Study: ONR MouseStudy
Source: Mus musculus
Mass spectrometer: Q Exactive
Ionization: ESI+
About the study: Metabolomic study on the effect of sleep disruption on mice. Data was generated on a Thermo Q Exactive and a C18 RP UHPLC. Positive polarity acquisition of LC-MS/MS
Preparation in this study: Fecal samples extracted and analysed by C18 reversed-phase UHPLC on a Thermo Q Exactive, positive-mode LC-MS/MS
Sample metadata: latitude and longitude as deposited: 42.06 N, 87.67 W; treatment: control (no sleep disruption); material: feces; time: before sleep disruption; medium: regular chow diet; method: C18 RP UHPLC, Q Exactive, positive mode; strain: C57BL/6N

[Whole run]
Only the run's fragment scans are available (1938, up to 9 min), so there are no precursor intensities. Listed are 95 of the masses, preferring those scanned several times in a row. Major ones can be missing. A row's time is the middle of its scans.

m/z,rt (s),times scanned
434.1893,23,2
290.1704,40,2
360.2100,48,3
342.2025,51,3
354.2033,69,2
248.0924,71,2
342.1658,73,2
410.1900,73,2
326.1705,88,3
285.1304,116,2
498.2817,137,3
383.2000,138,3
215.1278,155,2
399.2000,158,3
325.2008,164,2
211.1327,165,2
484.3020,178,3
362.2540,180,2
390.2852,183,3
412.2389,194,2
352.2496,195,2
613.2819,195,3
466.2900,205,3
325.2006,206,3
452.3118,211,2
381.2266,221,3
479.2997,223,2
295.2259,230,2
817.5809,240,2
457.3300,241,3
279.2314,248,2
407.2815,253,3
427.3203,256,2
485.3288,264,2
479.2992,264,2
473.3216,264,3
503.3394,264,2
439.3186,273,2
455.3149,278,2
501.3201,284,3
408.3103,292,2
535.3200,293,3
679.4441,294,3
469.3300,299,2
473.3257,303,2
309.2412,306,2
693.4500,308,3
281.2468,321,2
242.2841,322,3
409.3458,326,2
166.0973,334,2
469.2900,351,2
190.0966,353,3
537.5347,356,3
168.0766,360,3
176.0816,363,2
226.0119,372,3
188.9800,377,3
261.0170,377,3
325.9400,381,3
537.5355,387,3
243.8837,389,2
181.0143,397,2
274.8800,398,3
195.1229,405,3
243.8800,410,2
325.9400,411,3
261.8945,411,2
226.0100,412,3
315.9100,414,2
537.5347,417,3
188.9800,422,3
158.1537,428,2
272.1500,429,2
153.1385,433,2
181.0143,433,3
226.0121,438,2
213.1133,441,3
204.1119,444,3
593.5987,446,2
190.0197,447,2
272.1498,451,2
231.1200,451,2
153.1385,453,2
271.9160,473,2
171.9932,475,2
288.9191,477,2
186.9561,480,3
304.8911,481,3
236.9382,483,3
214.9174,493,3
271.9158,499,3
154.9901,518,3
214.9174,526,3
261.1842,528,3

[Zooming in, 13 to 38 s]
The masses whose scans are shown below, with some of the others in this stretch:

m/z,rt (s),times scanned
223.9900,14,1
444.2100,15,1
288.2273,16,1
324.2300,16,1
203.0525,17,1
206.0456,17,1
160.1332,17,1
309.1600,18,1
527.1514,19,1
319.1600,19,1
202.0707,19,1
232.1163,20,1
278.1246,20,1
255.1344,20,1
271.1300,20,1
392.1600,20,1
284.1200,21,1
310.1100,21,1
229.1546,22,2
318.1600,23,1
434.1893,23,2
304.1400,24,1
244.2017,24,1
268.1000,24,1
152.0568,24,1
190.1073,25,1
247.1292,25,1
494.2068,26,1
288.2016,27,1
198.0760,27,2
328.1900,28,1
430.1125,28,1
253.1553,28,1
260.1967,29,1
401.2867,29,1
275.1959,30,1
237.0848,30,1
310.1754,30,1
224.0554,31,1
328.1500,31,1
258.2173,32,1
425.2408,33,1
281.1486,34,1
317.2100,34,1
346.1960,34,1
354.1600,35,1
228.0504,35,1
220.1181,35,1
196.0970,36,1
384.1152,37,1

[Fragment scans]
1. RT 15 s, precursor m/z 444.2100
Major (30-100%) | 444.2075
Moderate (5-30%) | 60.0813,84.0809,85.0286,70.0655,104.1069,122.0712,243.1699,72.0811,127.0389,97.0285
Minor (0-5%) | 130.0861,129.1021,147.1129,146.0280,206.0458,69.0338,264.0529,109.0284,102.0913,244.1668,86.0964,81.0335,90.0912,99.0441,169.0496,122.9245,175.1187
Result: Small ions: 104.1069 C5H14NO+, 90.0912 C4H12NO+, 86.0964 C5H12N+, 85.0286 C4H5O2+, 84.0809 C5H10N+, 72.0811 C4H10N+, 70.0655 C4H8N+, 69.0338 C4H5O+, 60.0813 C3H10N+. No formula scored well. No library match.

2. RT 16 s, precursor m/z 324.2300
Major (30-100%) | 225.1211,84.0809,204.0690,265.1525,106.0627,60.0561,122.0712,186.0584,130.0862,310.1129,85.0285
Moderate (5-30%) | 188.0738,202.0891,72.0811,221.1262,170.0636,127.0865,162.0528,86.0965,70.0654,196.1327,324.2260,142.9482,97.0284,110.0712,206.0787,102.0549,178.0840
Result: Small ions: 102.0549 C4H8NO2+, 86.0965 C5H12N+, 85.0285 C4H5O2+, 84.0809 C5H10N+, 72.0811 C4H10N+, 70.0654 C4H8N+. No formula scored well. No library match.

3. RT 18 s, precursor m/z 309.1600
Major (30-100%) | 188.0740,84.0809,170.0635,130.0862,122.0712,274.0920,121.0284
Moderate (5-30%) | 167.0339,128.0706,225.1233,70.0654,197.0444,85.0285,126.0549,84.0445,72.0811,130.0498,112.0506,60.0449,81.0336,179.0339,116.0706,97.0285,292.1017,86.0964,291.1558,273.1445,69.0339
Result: Small ions: 130.0498 C5H8NO3+, 116.0706 C5H10NO2+, 86.0964 C5H12N+, 85.0285 C4H5O2+, 84.0809 C5H10N+, 84.0445 C4H6NO+, 72.0811 C4H10N+, 70.0654 C4H8N+, 69.0339 C4H5O+, 60.0449 C2H6NO+. No formula scored well. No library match.

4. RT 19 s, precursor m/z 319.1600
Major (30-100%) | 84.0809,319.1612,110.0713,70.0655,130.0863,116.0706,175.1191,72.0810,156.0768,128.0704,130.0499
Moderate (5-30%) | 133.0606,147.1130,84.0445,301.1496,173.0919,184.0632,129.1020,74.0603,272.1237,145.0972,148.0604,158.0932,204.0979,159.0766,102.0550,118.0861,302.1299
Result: Ion formula probably C12H23N4O6+. A better scan would help confirm this.
Fragment ions:
70.0655 = C4H8N+
72.0810 = C4H10N+
74.0603 = C3H8NO+
84.0445 = C4H6NO+
84.0809 = C5H10N+
102.0550 = C4H8NO2+
110.0713 = C5H8N3+
116.0706 = C5H10NO2+
118.0861 = C5H12NO2+
128.0704 = C6H10NO2+ (C6H13N3O4 lost)
129.1020 = C6H13N2O+ (C6H10N2O5 lost)
130.0499 = C5H8NO3+ (C7H15N3O3 lost)
130.0863 = C6H12NO2+ (C6H11N3O4 lost)
133.0606 = C4H9N2O3+ (C8H14N2O3 lost)
145.0972 = C6H13N2O2+ (C6H10N2O4 lost)
147.1130 = C6H15N2O2+ (C6H8N2O4 lost)
148.0604 = C5H10NO4+ (C7H13N3O2 lost)
156.0768 = C6H10N3O2+ (C6H13NO4 lost)
158.0932 = C6H12N3O2+ (C6H11NO4 lost)
159.0766 = C6H11N2O3+ (C6H12N2O3 lost)
173.0919 = C7H13N2O3+ (C5H10N2O3 lost)
175.1191 = C6H15N4O2+ (C6H8O4 lost)
184.0632 = C11H8N2O+•
204.0979 = C7H14N3O4+ (C5H9NO2 lost)
272.1237 = C11H18N3O5+ (CH5NO lost)
301.1496 = C12H21N4O5+ (H2O lost)
319.1612 = C12H23N4O6+ (precursor)

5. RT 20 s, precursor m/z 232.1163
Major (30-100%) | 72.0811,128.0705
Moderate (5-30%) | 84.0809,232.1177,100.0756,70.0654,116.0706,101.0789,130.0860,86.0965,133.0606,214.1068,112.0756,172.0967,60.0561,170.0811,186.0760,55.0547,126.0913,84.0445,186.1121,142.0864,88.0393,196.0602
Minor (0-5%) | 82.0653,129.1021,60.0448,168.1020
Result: Ion C10H18NO5+, likely [M+H]+ of C10H17NO5; structure open. Class: Carboxylic acids and derivatives.
Fragment ions:
55.0547 = C4H7+ (C6H11NO5 lost)
60.0448 = C2H6NO+ (C8H12O4 lost)
70.0654 = C4H8N+ (C6H10O5 lost)
72.0811 = C4H10N+ (C6H8O5 lost)
82.0653 = C5H8N+ (C5H10O5 lost)
84.0445 = C4H6NO+ (C6H12O4 lost)
84.0809 = C5H10N+ (C5H8O5 lost)
86.0965 = C5H12N+ (C5H6O5 lost)
88.0393 = C3H6NO2+ (C7H12O3 lost)
100.0756 = C5H10NO+ (C5H8O4 lost)
112.0756 = C6H10NO+ (C4H8O4 lost)
116.0706 = C5H10NO2+ (C5H8O3 lost)
126.0913 = C7H12NO+ (C3H6O4 lost)
128.0705 = C6H10NO2+ (C4H8O3 lost)
130.0860 = C6H12NO2+ (C4H6O3 lost)
142.0864 = C7H12NO2+ (C3H6O3 lost)
168.1020 = C9H14NO2+ (CH2O2 + H2O lost)
170.0811 = C8H12NO3+ (C2H6O2 lost)
172.0967 = C8H14NO3+ (C2H4O2 lost)
186.0760 = C8H12NO4+ (C2H6O lost)
186.1121 = C9H16NO3+ (CH2O2 lost)
214.1068 = C10H16NO4+ (H2O lost)
232.1177 = C10H18NO5+ (precursor)

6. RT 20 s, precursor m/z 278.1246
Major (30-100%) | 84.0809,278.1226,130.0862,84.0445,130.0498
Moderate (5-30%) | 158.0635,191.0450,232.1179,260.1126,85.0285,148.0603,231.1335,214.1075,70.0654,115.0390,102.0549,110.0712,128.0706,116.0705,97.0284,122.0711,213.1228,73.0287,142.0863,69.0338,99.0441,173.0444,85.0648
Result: Ion formula probably C11H20NO7+. A better scan would help confirm this.
Chance of each structure for C11H19NO7 [M+H]+:
O=C(CN1CCCC1C(=O)O)C(O)C(O)C(O)CO, p=0.15
N-(1-Deoxy-1-fructosyl)proline, O=C(O)C1CCCN1CC1(O)OC(CO)C(O)C1O, p=0.10
O=C(O)C1CCCN1CC1(O)OCC(O)C(O)C1O, p=0.07
O=C(OCC1(O)OC(CO)C(O)C1O)C1CCCN1, p=0.03
other, p=0.65
Fragment ions:
69.0338 = C4H5O+
70.0654 = C4H8N+
73.0287 = C3H5O2+
84.0445 = C4H6NO+ (C7H14O6 lost)
84.0809 = C5H10N+ (C6H10O7 lost)
85.0285 = C4H5O2+ (C7H15NO5 lost)
85.0648 = C5H9O+ (C6H11NO6 lost)
97.0284 = C5H5O2+ (C6H15NO5 lost)
99.0441 = C5H7O2+ (C6H13NO5 lost)
102.0549 = C4H8NO2+ (C7H12O5 lost)
115.0390 = C5H7O3+ (C6H13NO4 lost)
116.0705 = C5H10NO2+ (C6H10O5 lost)
128.0706 = C6H10NO2+ (C5H10O5 lost)
130.0498 = C5H8NO3+ (C6H12O4 lost)
130.0862 = C6H12NO2+ (C5H8O5 lost)
142.0863 = C7H12NO2+ (C4H8O5 lost)
148.0603 = C5H10NO4+ (C6H10O3 lost)
173.0444 = C7H9O5+ (C4H11NO2 lost)
214.1075 = C10H16NO4+ (CH2O2 + H2O lost)
232.1179 = C10H18NO5+ (CH2O2 lost)
260.1126 = C11H18NO6+ (H2O lost)
278.1226 = C11H20NO7+ (precursor)

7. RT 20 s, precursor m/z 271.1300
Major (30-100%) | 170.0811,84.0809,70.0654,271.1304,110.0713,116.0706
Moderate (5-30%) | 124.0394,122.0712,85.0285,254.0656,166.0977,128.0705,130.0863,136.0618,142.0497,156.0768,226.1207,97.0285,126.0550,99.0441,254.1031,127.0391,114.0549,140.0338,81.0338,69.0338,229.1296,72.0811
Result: Ion C12H19N2O5+, likely [M+H]+ of C12H18N2O5; structure open.
Fragment ions:
69.0338 = C4H5O+
70.0654 = C4H8N+
72.0811 = C4H10N+ (C8H9NO5 lost)
81.0338 = C5H5O+ (C7H14N2O4 lost)
84.0809 = C5H10N+ (C7H9NO5 lost)
85.0285 = C4H5O2+ (C8H14N2O3 lost)
97.0285 = C5H5O2+ (C7H14N2O3 lost)
99.0441 = C5H7O2+ (C7H12N2O3 lost)
114.0549 = C5H8NO2+ (C7H11NO3 lost)
116.0706 = C5H10NO2+ (C7H9NO3 lost)
124.0394 = C6H6NO2+ (C6H13NO3 lost)
126.0550 = C6H8NO2+ (C6H11NO3 lost)
127.0391 = C6H7O3+ (C6H12N2O2 lost)
128.0705 = C6H10NO2+ (C6H9NO3 lost)
130.0863 = C6H12NO2+ (C6H7NO3 lost)
140.0338 = C6H6NO3+ (C6H13NO2 lost)
142.0497 = C6H8NO3+ (C6H11NO2 lost)
170.0811 = C8H12NO3+ (C4H7NO2 lost)
254.1031 = C12H16NO5+ (NH3 lost)
271.1304 = C12H19N2O5+ (precursor)

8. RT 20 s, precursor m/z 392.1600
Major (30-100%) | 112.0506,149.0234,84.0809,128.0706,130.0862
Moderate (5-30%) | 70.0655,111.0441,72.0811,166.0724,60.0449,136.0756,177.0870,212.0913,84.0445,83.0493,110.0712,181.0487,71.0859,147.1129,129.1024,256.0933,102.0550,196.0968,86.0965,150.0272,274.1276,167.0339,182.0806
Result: Small ions: 102.0550 C4H8NO2+, 86.0965 C5H12N+, 84.0809 C5H10N+, 84.0445 C4H6NO+, 72.0811 C4H10N+, 71.0859 C5H11+, 70.0655 C4H8N+, 60.0449 C2H6NO+. Ranked ion formulas (unconfirmed): C22H22N3O4+, score 0.42. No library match.

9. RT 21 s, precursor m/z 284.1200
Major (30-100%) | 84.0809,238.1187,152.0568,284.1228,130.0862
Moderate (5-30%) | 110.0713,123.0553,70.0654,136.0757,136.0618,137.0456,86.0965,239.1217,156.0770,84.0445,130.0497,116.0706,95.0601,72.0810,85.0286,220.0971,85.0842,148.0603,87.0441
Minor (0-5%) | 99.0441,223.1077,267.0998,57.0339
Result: Small ions: 130.0497 C5H8NO3+, 116.0706 C5H10NO2+, 95.0601 C5H7N2+, 87.0441 C4H7O2+, 86.0965 C5H12N+, 85.0286 C4H5O2+, 84.0809 C5H10N+, 84.0445 C4H6NO+, 72.0810 C4H10N+, 70.0654 C4H8N+. No formula scored well. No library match.

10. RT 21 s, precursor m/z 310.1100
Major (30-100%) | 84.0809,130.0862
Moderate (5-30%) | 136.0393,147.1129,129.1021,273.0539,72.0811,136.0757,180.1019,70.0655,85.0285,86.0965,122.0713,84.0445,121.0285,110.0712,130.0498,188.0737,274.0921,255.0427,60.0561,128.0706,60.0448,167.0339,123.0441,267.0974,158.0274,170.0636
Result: Small ions: 130.0498 C5H8NO3+, 86.0965 C5H12N+, 85.0285 C4H5O2+, 84.0809 C5H10N+, 84.0445 C4H6NO+, 72.0811 C4H10N+, 70.0655 C4H8N+, 60.0448 C2H6NO+. No formula scored well. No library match.

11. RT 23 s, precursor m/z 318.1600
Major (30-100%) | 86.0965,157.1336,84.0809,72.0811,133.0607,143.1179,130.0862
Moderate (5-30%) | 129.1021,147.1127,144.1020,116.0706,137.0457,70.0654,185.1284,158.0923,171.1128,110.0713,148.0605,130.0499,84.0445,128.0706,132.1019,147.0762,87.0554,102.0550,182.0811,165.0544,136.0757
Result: Small ions: 147.1127 C6H15N2O2+, 147.0762 C5H11N2O3+, 130.0499 C5H8NO3+, 116.0706 C5H10NO2+, 102.0550 C4H8NO2+, 87.0554 C3H7N2O+, 86.0965 C5H12N+, 84.0809 C5H10N+, 84.0445 C4H6NO+, 72.0811 C4H10N+, 70.0654 C4H8N+. No formula scored well. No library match.

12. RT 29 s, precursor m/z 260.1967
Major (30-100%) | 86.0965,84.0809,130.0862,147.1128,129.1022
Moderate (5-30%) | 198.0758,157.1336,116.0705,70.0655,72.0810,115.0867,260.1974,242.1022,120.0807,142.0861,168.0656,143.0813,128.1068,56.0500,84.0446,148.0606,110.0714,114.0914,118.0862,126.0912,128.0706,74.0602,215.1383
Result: Tentatively Lysyl-Isoleucine, CCC(C)C(NC(=O)C(N)CCCCN)C(=O)O or a related isomer (C12H25N3O3, [M+H]+). Class: Carboxylic acids and derivatives.
Fragment ions:
56.0500 = C3H6N+
70.0655 = C4H8N+ (C8H18N2O3 lost)
72.0810 = C4H10N+ (C8H16N2O3 lost)
74.0602 = C3H8NO+ (C9H18N2O2 lost)
84.0446 = C4H6NO+ (C8H20N2O2 lost)
84.0809 = C5H10N+ (C7H16N2O3 lost)
86.0965 = C5H12N+ (C7H14N2O3 lost)
110.0714 = C5H8N3+
114.0914 = C6H12NO+ (C6H14N2O2 lost)
115.0867 = C5H11N2O+ (C7H15NO2 lost)
116.0705 = C5H10NO2+ (C7H16N2O lost)
118.0862 = C5H12NO2+ (C7H14N2O lost)
120.0807 = C8H10N+
126.0912 = C7H12NO+ (C5H14N2O2 lost)
128.0706 = C6H10NO2+ (C6H16N2O lost)
128.1068 = C7H14NO+ (C5H12N2O2 lost)
129.1022 = C6H13N2O+ (C6H13NO2 lost)
130.0862 = C6H12NO2+ (C6H14N2O lost)
142.0861 = C7H12NO2+ (C5H14N2O lost)
143.0813 = C6H11N2O2+ (C6H15NO lost)
147.1128 = C6H15N2O2+ (C6H11NO lost)
157.1336 = C8H17N2O+ (C4H9NO2 lost)
215.1383 = C10H19N2O3+ (C2H7N lost)
260.1974 = C12H26N3O3+ (precursor)

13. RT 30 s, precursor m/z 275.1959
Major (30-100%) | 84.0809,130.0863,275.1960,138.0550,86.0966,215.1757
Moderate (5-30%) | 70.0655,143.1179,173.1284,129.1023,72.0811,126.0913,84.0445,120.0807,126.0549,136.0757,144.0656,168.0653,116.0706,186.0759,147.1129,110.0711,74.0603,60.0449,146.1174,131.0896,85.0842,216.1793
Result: Ion formula probably C13H27N2O4+.
Fragment ions:
60.0449 = C2H6NO+
70.0655 = C4H8N+
72.0811 = C4H10N+
74.0603 = C3H8NO+
84.0445 = C4H6NO+ (C9H21NO3 lost)
84.0809 = C5H10N+ (C8H17NO4 lost)
86.0966 = C5H12N+ (C8H15NO4 lost)
116.0706 = C5H10NO2+ (C8H17NO2 lost)
120.0807 = C8H10N+
126.0549 = C6H8NO2+
126.0913 = C7H12NO+ (C6H15NO3 lost)
129.1023 = C6H13N2O+ (C7H14O3 lost)
130.0863 = C6H12NO2+ (C7H15NO2 lost)
136.0757 = C8H10NO+
138.0550 = C7H8NO2+
143.1179 = C7H15N2O+ (C6H12O3 lost)
144.0656 = C6H10NO3+ (C7H17NO lost)
146.1174 = C7H16NO2+ (C6H11NO2 lost)
147.1129 = C6H15N2O2+ (C7H12O2 lost)
173.1284 = C8H17N2O2+ (C5H10O2 lost)
215.1757 = C11H23N2O2+ (C2H4O2 lost)
275.1960 = C13H27N2O4+ (precursor)

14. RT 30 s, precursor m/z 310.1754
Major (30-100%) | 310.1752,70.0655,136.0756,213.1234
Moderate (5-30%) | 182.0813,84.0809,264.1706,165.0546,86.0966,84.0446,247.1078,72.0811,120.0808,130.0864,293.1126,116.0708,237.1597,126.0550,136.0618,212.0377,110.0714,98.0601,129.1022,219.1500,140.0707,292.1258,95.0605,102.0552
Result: Tentatively Pro-Pro-Pro, O=C(O)C1CCCN1C(=O)C1CCCN1C(=O)C1CCCN1 or a related isomer (C15H23N3O4, [M+H]+).
Fragment ions:
70.0655 = C4H8N+
72.0811 = C4H10N+
84.0446 = C4H6NO+
84.0809 = C5H10N+
86.0966 = C5H12N+
95.0605 = C5H7N2+
98.0601 = C5H8NO+
102.0552 = C4H8NO2+
110.0714 = C5H8N3+
116.0708 = C5H10NO2+ (C10H14N2O2 lost)
120.0808 = C8H10N+ (C7H14N2O4 lost)
126.0550 = C6H8NO2+ (C9H16N2O2 lost)
129.1022 = C6H13N2O+ (C9H11NO3 lost)
130.0864 = C6H12NO2+ (C9H12N2O2 lost)
136.0756 = C8H10NO+ (C7H14N2O3 lost)
140.0707 = C7H10NO2+ (C8H14N2O2 lost)
165.0546 = C9H9O3+ (C6H15N3O lost)
182.0813 = C9H12NO3+ (C6H12N2O lost)
213.1234 = C10H17N2O3+ (C5H7NO lost)
219.1500 = C13H19N2O+ (C2H5NO3 lost)
237.1597 = C13H21N2O2+ (C2H3NO2 lost)
247.1078 = C13H15N2O3+
264.1706 = C14H22N3O2+ (CH2O2 lost)
310.1752 = C15H24N3O4+ (precursor)

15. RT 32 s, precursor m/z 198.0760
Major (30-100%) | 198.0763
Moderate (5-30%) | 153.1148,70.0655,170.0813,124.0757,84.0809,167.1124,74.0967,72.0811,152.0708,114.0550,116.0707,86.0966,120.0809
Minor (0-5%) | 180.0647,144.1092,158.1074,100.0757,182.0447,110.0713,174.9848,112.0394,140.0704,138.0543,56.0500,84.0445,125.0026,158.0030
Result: Ion C9H12NO4+, likely [M+H]+ of C9H11NO4; structure open.
Chance of each structure for C9H13NO5 [M+H-H2O]+:
Succinyl-L-proline, O=C(O)CCC(=O)N1CCCC1C(=O)O, p=0.18
other, p=0.82
Fragment ions:
56.0500 = C3H6N+ (C6H6O4 lost)
70.0655 = C4H8N+ (C5H4O4 lost)
84.0445 = C4H6NO+ (C5H6O3 lost)
84.0809 = C5H10N+ (C4H2O4 lost)
100.0757 = C5H10NO+ (C4H2O3 lost)
112.0394 = C5H6NO2+ (C4H6O2 lost)
114.0550 = C5H8NO2+ (C4H4O2 lost)
116.0707 = C5H10NO2+ (C4H2O2 lost)
120.0809 = C8H10N+ (CH2O4 lost)
124.0757 = C7H10NO+ (C2H2O3 lost)
138.0543 = C7H8NO2+ (C2H4O2 lost)
140.0704 = C7H10NO2+ (C2H2O2 lost)
152.0708 = C8H10NO2+ (CH2O2 lost)
170.0813 = C8H12NO3+ (CO lost)
180.0647 = C9H10NO3+ (H2O lost)
182.0447 = C8H8NO4+ (CH4 lost)
198.0763 = C9H12NO4+ (precursor)

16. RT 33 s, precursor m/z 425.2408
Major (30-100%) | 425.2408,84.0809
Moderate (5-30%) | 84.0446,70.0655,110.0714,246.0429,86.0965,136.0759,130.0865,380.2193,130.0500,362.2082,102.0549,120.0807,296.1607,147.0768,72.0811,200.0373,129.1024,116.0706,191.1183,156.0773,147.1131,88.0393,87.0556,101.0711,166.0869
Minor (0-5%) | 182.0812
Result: Ion formula probably C20H33N4O6+. This ion alone may not settle the call.
Fragment ions:
70.0655 = C4H8N+
72.0811 = C4H10N+
84.0446 = C4H6NO+
84.0809 = C5H10N+
86.0965 = C5H12N+
87.0556 = C3H7N2O+
88.0393 = C3H6NO2+
101.0711 = C4H9N2O+
102.0549 = C4H8NO2+
110.0714 = C5H8N3+
116.0706 = C5H10NO2+
120.0807 = C8H10N+
129.1024 = C6H13N2O+
130.0500 = C5H8NO3+
130.0865 = C6H12NO2+
136.0759 = C8H10NO+
147.0768 = C5H11N2O3+
147.1131 = C6H15N2O2+
156.0773 = C6H10N3O2+
166.0869 = C9H12NO2+
182.0812 = C9H12NO3+
191.1183 = C11H15N2O+
296.1607 = C14H22N3O4+ (C6H11NO2 lost)
362.2082 = C19H28N3O4+ (CH5NO2 lost)
380.2193 = C19H30N3O5+ (CH3NO lost)
425.2408 = C20H33N4O6+ (precursor)

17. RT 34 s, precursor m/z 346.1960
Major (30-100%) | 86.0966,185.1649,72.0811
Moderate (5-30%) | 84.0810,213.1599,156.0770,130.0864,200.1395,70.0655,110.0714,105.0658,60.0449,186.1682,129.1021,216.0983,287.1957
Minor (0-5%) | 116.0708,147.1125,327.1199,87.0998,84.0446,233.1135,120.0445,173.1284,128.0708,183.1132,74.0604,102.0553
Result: Ion C15H28N3O6+, likely [M+H]+ of C15H27N3O6; structure open.
Chance of each structure for C15H27N3O6 [M+H]+:
Val-Leu-Asp, CC(C)CC(NC(=O)C(N)C(C)C)C(=O)NC(CC(=O)O)C(=O)O, p=0.11
Val-Ile-Asp, CCC(C)C(NC(=O)C(N)C(C)C)C(=O)NC(CC(=O)O)C(=O)O, p=0.05
Leu-Val-Asp, CC(C)CC(N)C(=O)NC(C(=O)NC(CC(=O)O)C(=O)O)C(C)C, p=0.03
other, p=0.81
Fragment ions:
60.0449 = C2H6NO+
70.0655 = C4H8N+
72.0811 = C4H10N+
84.0446 = C4H6NO+
84.0810 = C5H10N+
86.0966 = C5H12N+
105.0658 = C3H9N2O2+
110.0714 = C5H8N3+
116.0708 = C5H10NO2+
129.1021 = C6H13N2O+
130.0864 = C6H12NO2+
147.1125 = C6H15N2O2+ (C9H13NO4 lost)
156.0770 = C6H10N3O2+ (C9H18O4 lost)
185.1649 = C10H21N2O+ (C5H7NO5 lost)
200.1395 = C9H18N3O2+ (C6H10O4 lost)
213.1599 = C11H21N2O2+ (C4H7NO4 lost)
216.0983 = C8H14N3O4+ (C7H14O2 lost)
287.1957 = C14H27N2O4+ (CHNO2 lost)

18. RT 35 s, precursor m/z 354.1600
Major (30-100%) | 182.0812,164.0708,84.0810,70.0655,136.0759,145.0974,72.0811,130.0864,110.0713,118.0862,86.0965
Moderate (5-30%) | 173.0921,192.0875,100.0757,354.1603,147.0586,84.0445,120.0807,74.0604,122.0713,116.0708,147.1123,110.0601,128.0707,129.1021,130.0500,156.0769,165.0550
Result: Small ions: 147.1123 C6H15N2O2+, 136.0759 C8H10NO+, 130.0500 C5H8NO3+, 120.0807 C8H10N+, 118.0862 C5H12NO2+, 116.0708 C5H10NO2+, 86.0965 C5H12N+, 84.0810 C5H10N+, 84.0445 C4H6NO+, 74.0604 C3H8NO+, 72.0811 C4H10N+, 70.0655 C4H8N+. No formula scored well. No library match.

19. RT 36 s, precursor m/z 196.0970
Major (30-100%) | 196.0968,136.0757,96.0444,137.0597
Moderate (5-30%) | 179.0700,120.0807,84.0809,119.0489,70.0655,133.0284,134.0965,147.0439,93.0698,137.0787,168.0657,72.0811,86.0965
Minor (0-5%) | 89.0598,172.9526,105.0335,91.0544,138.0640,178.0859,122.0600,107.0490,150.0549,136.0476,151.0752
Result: Ion formula probably C10H14NO3+. A better scan would help confirm this.
Fragment ions:
70.0655 = C4H8N+ (C6H6O3 lost)
72.0811 = C4H10N+ (C6H4O3 lost)
84.0809 = C5H10N+ (C5H4O3 lost)
89.0598 = C4H9O2+ (C6H5NO lost)
91.0544 = C7H7+ (C3H7NO3 lost)
93.0698 = C7H9+ (C3H5NO3 lost)
96.0444 = C5H6NO+ (C5H8O2 lost)
105.0335 = C7H5O+ (C3H9NO2 lost)
107.0490 = C7H7O+ (C3H7NO2 lost)
119.0489 = C8H7O+ (C2H7NO2 lost)
120.0807 = C8H10N+ (C2H4O3 lost)
122.0600 = C7H8NO+ (C3H6O2 lost)
133.0284 = C8H5O2+
134.0965 = C9H12N+ (CH2O3 lost)
136.0757 = C8H10NO+ (C2H4O2 lost)
137.0597 = C8H9O2+ (C2H5NO lost)
147.0439 = C9H7O2+
150.0549 = C8H8NO2+ (C2H6O lost)
151.0752 = C9H11O2+ (CH3NO lost)
168.0657 = C8H10NO3+ (C2H4 lost)
178.0859 = C10H12NO2+ (H2O lost)
179.0700 = C10H11O3+ (NH3 lost)
196.0968 = C10H14NO3+ (precursor)

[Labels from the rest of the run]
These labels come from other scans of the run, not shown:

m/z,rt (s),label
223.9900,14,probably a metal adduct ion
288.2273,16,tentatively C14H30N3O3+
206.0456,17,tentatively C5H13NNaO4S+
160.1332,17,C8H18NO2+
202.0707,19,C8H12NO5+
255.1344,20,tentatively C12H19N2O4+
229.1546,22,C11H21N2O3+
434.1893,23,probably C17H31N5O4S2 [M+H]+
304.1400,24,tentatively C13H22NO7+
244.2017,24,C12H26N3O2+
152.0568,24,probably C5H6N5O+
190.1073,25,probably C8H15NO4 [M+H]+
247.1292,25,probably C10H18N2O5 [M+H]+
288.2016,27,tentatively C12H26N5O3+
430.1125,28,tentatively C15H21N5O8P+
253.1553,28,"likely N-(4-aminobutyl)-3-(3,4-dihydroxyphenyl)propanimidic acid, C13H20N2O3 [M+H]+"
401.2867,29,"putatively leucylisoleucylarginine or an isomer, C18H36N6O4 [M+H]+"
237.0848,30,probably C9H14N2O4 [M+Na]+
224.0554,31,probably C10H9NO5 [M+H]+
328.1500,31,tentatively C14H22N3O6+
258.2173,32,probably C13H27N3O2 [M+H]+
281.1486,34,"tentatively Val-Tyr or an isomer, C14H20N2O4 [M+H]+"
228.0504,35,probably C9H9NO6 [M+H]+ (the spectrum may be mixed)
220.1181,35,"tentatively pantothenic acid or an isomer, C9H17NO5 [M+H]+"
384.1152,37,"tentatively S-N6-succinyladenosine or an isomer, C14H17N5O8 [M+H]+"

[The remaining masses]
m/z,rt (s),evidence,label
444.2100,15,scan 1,not assigned
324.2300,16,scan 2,not assigned
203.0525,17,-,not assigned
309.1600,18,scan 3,not assigned
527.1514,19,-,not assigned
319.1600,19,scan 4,tentatively C12H23N4O6+
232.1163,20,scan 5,probably C10H17NO5 [M+H]+
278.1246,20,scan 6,tentatively C11H20NO7+
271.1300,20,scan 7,probably C12H18N2O5 [M+H]+
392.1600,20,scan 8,not assigned
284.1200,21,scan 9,not assigned
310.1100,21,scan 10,not assigned
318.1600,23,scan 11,not assigned
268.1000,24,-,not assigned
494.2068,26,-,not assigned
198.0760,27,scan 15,probably C9H11NO4 [M+H]+
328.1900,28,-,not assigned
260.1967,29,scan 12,"tentatively Lysyl-Isoleucine or an isomer, C12H25N3O3 [M+H]+"
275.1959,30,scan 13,tentatively C13H27N2O4+
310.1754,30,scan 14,"tentatively Pro-Pro-Pro or an isomer, C15H23N3O4 [M+H]+"
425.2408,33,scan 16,tentatively C20H33N4O6+
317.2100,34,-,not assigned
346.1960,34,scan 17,probably C15H27N3O6 [M+H]+
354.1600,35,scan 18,not assigned
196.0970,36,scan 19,tentatively C10H14NO3+